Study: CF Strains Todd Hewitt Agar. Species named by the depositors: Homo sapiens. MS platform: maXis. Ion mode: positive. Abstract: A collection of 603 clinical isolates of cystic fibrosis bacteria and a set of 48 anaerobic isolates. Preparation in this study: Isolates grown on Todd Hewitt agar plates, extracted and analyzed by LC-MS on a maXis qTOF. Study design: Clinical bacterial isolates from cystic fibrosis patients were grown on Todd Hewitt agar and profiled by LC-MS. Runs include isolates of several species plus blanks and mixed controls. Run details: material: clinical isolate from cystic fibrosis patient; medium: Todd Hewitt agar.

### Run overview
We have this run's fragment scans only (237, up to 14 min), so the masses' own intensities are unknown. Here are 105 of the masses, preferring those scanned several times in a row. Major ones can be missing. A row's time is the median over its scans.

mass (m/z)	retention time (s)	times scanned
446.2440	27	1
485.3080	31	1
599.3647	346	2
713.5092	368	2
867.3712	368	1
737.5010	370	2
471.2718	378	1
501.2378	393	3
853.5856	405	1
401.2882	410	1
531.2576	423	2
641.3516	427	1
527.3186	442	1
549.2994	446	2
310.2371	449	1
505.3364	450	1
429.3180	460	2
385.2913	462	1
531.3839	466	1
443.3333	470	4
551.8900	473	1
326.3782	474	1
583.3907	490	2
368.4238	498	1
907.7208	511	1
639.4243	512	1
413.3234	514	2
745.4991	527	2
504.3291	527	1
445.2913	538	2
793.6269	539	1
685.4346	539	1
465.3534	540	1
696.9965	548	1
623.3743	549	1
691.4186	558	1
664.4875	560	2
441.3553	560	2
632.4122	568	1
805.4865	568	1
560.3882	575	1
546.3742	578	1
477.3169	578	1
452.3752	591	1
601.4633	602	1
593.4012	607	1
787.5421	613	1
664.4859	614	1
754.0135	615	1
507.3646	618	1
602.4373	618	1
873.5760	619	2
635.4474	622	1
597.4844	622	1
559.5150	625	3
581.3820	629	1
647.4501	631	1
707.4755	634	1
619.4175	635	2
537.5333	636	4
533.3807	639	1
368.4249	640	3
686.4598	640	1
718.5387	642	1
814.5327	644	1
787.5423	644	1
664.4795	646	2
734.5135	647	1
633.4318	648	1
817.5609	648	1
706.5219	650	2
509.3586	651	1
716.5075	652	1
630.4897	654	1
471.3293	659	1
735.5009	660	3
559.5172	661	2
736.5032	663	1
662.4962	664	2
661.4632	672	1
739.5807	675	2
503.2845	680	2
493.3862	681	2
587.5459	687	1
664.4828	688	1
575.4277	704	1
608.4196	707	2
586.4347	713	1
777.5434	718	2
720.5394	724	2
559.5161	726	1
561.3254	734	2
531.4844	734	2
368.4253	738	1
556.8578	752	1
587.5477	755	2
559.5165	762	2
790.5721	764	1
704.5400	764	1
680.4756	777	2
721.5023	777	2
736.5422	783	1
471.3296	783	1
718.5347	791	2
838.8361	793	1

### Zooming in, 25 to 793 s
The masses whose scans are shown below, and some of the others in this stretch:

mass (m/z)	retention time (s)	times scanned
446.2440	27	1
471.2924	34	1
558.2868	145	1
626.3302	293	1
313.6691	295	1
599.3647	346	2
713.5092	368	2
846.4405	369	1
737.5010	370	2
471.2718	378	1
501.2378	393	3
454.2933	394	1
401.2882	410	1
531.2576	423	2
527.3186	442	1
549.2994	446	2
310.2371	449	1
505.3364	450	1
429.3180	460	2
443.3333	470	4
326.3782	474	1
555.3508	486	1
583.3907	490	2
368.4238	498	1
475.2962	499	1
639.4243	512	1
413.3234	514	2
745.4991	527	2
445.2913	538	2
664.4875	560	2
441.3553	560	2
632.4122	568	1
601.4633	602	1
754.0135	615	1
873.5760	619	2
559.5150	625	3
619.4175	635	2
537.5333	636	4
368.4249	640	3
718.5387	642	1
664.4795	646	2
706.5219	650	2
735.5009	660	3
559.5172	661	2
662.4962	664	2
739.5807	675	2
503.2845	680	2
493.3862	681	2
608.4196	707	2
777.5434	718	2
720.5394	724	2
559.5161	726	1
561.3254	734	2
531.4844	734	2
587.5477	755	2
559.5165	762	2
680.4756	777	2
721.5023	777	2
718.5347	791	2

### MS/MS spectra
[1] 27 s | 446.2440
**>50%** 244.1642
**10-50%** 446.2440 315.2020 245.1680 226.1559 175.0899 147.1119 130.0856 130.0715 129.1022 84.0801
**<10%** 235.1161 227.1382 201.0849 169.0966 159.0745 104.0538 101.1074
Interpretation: Ion C19H36N5O5S+, likely [M+H]+ of C19H35N5O5S; structure open. (p = 0.95).
Candidates for C19H35N5O5S [M+H]+, with the chance of each:
CSCCC(N)C(=O)NC(C)C(=O)N1CCCC1C(=O)NC(CCCCN)C(=O)O (in silico) 0.21
not listed 0.79
Peak assignments:
446.2440 = C19H36N5O5S+ (precursor)
315.2020 = C14H27N4O4+
244.1642 = C11H22N3O3+
227.1382 = C11H19N2O3+
175.0899 = C7H15N2OS+
169.0966 = C8H13N2O2+
147.1119 = C6H15N2O2+
130.0856 = C6H12NO2+
129.1022 = C6H13N2O+
104.0538 = C4H10NS+
101.1074 = C5H13N2+
84.0801 = C5H10N+

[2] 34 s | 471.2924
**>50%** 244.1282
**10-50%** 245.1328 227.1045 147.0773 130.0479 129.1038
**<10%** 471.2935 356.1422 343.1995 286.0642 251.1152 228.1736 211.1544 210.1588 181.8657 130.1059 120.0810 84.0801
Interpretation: Tentative composition C21H39N6O6+. (p = 0.60).
Peak assignments:
471.2935 = C21H39N6O6+ (precursor)
244.1282 = C10H18N3O4+
228.1736 = C16H22N+
211.1544 = C10H19N4O+
210.1588 = C11H20N3O+
147.0773 = C5H11N2O3+
84.0801 = C5H10N+

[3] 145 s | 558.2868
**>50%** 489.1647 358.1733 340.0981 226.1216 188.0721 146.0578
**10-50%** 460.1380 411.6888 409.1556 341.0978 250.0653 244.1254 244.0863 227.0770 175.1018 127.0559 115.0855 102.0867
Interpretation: Ion C23H40N7O9+, likely [M+H]+ of C23H39N7O9; structure open. This scan alone may not settle the call. (p = 0.71).
Candidates for C23H39N7O9 [M+H]+, with the chance of each:
CC(C)CC(NC(=O)C(N)CO)C(=O)N1CCCC1C(=O)NC(CCC(N)=O)C(=O)NC(CC(N)=O)C(=O)O 0.10
CCC(C)C(NC(=O)C(N)CO)C(=O)N1CCCC1C(=O)NC(CCC(N)=O)C(=O)NC(CC(N)=O)C(=O)O (in silico) 0.05
not listed 0.85
Peak assignments:
358.1733 = C14H24N5O6+
341.0978 = C14H17N2O8+
340.0981 = C11H14N7O6+
244.1254 = C5H18N5O6+
226.1216 = C15H16NO+
115.0855 = C5H11N2O+

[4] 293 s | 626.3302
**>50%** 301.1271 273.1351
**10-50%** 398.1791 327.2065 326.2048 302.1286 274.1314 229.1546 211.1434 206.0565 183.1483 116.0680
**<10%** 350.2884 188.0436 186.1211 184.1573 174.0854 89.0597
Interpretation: Ion C31H44N7O7+, likely [M+H]+ of C31H43N7O7; structure open. (p = 0.79).
Peak assignments:
274.1314 = C18H16N3+
229.1546 = C11H21N2O3+
211.1434 = C11H19N2O2+
183.1483 = C10H19N2O+

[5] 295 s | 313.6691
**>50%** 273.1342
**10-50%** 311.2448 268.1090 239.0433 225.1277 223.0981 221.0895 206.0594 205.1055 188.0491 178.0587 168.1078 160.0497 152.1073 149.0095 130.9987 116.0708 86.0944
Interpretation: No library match. No confident formula.

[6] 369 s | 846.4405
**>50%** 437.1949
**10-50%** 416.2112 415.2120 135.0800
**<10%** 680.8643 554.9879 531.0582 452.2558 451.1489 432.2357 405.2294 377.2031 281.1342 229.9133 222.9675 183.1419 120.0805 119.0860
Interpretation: Tentative composition C48H64NO12+. Another ion of the same compound would help confirm this. (p = 0.72).
Peak assignments:
452.2558 = C31H34NO2+
437.1949 = C26H29O6+
432.2357 = C24H34NO6+
416.2112 = C16H34NO11+
415.2120 = C24H31O6+
135.0800 = C9H11O+
120.0805 = C8H10N+
119.0860 = C9H11+

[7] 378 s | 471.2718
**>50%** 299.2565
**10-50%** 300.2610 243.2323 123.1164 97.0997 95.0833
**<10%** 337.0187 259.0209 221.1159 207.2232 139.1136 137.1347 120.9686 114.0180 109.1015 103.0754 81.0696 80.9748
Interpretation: Likely the lipid LPG 15:0 (C21H43O9P, [M+H]+). (p = 0.75).
Peak assignments:
299.2565 = C18H35O3+
243.2323 = C15H31O2+
221.1159 = C13H17O3+
123.1164 = C9H15+
120.9686 = C2H2O4P+
109.1015 = C8H13+
103.0754 = C5H11O2+
97.0997 = C7H13+
81.0696 = C6H9+

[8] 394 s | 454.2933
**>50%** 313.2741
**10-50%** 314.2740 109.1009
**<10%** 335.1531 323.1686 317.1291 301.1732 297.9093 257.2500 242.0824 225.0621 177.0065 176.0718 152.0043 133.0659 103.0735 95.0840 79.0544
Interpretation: Lipid: LPE 16:0 (C21H44NO7P, [M+H]+).
Peak assignments:
313.2741 = C19H37O3+
109.1009 = C8H13+
95.0840 = C7H11+
79.0544 = C6H7+

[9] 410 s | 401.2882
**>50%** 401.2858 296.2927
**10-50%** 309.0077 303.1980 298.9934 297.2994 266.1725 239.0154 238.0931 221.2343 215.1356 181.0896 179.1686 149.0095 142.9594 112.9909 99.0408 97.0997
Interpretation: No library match. No confident formula. Low-mass fragments fit 97.0997 C7H13+.

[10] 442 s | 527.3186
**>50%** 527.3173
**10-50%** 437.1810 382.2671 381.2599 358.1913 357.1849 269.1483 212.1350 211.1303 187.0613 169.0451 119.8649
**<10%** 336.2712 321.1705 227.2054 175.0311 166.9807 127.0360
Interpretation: [M+Na]+ of C26H48O9; probably Rha-C10-C10, CCCCCCCC(CC(=O)O)OC(=O)CC(CCCCCCC)OC1OC(C)C(O)C(O)C1O or a near isomer.

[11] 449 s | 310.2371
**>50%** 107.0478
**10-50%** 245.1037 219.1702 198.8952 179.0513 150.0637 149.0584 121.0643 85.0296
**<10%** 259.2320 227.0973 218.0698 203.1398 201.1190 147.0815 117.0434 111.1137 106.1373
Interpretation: Tentative composition C18H32NO3+. (p = 0.88).
Peak assignments:
149.0584 = C9H9O2+
121.0643 = C8H9O+
107.0478 = C7H7O+

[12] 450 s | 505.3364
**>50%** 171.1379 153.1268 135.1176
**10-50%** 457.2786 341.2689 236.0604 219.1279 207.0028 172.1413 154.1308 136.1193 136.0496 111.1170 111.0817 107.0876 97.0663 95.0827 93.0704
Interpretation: Tentative composition C26H49O9+. Another ion of the same compound would help confirm this. (p = 0.50).
Peak assignments:
457.2786 = C24H41O8+
341.2689 = C20H37O4+
171.1379 = C10H19O2+
153.1268 = C10H17O+
135.1176 = C10H15+
111.1170 = C8H15+
93.0704 = C7H9+

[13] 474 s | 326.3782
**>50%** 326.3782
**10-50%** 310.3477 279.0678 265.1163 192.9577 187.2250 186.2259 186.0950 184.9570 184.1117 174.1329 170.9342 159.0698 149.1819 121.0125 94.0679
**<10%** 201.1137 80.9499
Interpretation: Tentative composition C22H48N+. Some main peaks are unassigned, so the spectrum may be mixed.

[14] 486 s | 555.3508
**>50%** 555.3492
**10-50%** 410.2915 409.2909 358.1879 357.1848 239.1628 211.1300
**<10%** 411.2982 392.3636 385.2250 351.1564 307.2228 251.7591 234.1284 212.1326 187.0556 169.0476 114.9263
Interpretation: Tentative composition C28H52NaO9+. (p = 0.60).
Candidates for C28H52O9 [M+Na]+, with the chance of each:
CCCCCCCCCC(CC(=O)O)OC(=O)CC(CCCCCCC)OC1OC(C)C(O)C(O)C1O 0.10
not listed 0.90
Peak assignments:
555.3492 = C28H52NaO9+ (precursor)
409.2909 = C22H42NaO5+
357.1848 = C16H30NaO7+
307.2228 = C17H32NaO3+
211.1300 = C10H20NaO3+
187.0556 = C6H12NaO5+

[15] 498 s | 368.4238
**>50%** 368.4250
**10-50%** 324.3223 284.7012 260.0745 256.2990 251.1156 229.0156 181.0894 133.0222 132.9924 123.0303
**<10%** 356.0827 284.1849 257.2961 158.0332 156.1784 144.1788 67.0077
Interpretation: Ion C25H54N+, likely [M]+ of C25H54N; structure open.

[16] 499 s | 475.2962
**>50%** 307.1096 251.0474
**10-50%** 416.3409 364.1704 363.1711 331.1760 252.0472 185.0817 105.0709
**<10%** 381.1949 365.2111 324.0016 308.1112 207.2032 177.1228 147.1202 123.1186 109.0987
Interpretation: Tentative composition C28H44O4P+.

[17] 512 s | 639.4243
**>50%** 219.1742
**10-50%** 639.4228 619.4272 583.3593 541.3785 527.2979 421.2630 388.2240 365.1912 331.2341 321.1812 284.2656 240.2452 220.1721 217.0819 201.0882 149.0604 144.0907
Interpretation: Tentative composition C39H59O7+. Another ion of the same compound would help confirm this.

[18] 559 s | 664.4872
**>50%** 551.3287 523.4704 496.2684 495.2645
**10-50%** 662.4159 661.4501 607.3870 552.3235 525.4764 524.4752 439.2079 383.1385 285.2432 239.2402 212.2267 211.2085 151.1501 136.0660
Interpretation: [M+H]+ of PE 30:0, C35H70NO8P (rule-based lipid annotation). Only the total of carbons and double bonds is known.
Peak assignments:
523.4704 = C33H63O4+
285.2432 = C17H33O3+

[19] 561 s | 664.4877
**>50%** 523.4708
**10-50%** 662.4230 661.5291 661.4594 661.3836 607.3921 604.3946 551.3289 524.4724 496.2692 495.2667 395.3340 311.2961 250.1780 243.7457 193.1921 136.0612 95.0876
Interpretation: Level 3: PE 30:0 | C35H70NO8P | [M+H]+.
Peak assignments:
523.4708 = C33H63O4+
311.2961 = C20H39O2+
250.1780 = C15H24NO2+
136.0612 = C4H10NO4+

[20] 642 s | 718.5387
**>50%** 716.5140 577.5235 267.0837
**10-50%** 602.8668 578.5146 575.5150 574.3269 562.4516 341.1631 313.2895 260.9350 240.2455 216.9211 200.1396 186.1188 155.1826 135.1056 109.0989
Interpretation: Fragments are those of a phosphatidylethanolamine. Mass fits PE 34:1, C39H76NO8P, as [M+H]+.
Peak assignments:
578.5146 = C36H68NO4+
575.5150 = C34H72O4P+
313.2895 = C23H37+

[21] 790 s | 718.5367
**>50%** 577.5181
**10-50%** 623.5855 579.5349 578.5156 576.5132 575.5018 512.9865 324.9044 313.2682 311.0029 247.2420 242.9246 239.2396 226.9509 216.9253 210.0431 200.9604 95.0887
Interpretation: Lipid: PE 34:1 (C39H76NO8P, [M+H]+).
Peak assignments:
579.5349 = C37H71O4+
578.5156 = C36H68NO4+
577.5181 = C37H69O4+
575.5018 = C37H67O4+
247.2420 = C18H31+

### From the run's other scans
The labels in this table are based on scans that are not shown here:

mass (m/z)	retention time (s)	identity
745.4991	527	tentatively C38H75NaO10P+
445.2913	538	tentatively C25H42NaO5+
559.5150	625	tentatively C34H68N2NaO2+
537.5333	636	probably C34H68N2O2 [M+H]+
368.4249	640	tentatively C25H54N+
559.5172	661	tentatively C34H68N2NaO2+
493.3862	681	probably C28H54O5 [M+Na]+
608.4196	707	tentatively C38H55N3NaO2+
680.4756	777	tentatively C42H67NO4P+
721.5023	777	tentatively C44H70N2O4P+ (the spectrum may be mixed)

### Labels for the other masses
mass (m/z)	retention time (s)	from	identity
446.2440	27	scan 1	probably C19H35N5O5S [M+H]+
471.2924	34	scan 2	tentatively C21H39N6O6+
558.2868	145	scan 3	probably C23H39N7O9 [M+H]+
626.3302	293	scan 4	probably C31H43N7O7 [M+H]+
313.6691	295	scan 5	unassigned
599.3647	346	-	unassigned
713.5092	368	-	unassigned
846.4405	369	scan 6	tentatively C48H64NO12+
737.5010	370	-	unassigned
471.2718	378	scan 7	likely LPG 15:0, C21H43O9P [M+H]+
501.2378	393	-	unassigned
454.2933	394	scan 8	LPE 16:0, C21H44NO7P [M+H]+
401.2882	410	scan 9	unassigned
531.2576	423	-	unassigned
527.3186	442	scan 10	likely Rha-C10-C10 or an isomer, C26H48O9 [M+Na]+
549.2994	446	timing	probably [M+2Na-H]+ of the molecule that gives 527.3186 (likely Rha-C10-C10 or an isomer)
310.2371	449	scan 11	tentatively C18H32NO3+
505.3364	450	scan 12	tentatively C26H49O9+
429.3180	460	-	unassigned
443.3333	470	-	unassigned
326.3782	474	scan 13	tentatively C22H48N+ (the spectrum may be mixed)
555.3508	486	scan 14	tentatively C28H52NaO9+
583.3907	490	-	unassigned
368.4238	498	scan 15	probably C25H54N [M]+
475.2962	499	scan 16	tentatively C28H44O4P+
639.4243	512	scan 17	tentatively C39H59O7+
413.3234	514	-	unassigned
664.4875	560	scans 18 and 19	PE 30:0, C35H70NO8P [M+H]+
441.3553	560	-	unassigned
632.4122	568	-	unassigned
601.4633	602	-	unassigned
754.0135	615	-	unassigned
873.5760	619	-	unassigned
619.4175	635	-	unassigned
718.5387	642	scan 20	PE 34:1, C39H76NO8P [M+H]+
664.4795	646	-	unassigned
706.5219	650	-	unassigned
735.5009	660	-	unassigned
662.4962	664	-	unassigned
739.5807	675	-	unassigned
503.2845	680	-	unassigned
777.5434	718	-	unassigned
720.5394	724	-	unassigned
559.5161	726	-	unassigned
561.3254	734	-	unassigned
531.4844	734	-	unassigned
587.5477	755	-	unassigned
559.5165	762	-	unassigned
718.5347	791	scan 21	PE 34:1, C39H76NO8P [M+H]+

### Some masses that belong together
- At 442 s, 2 masses probably come from one molecule, likely Rha-C10-C10 or an isomer (C26H48O9): 527.3186 [M+Na]+ and 549.2994 [M+2Na-H]+.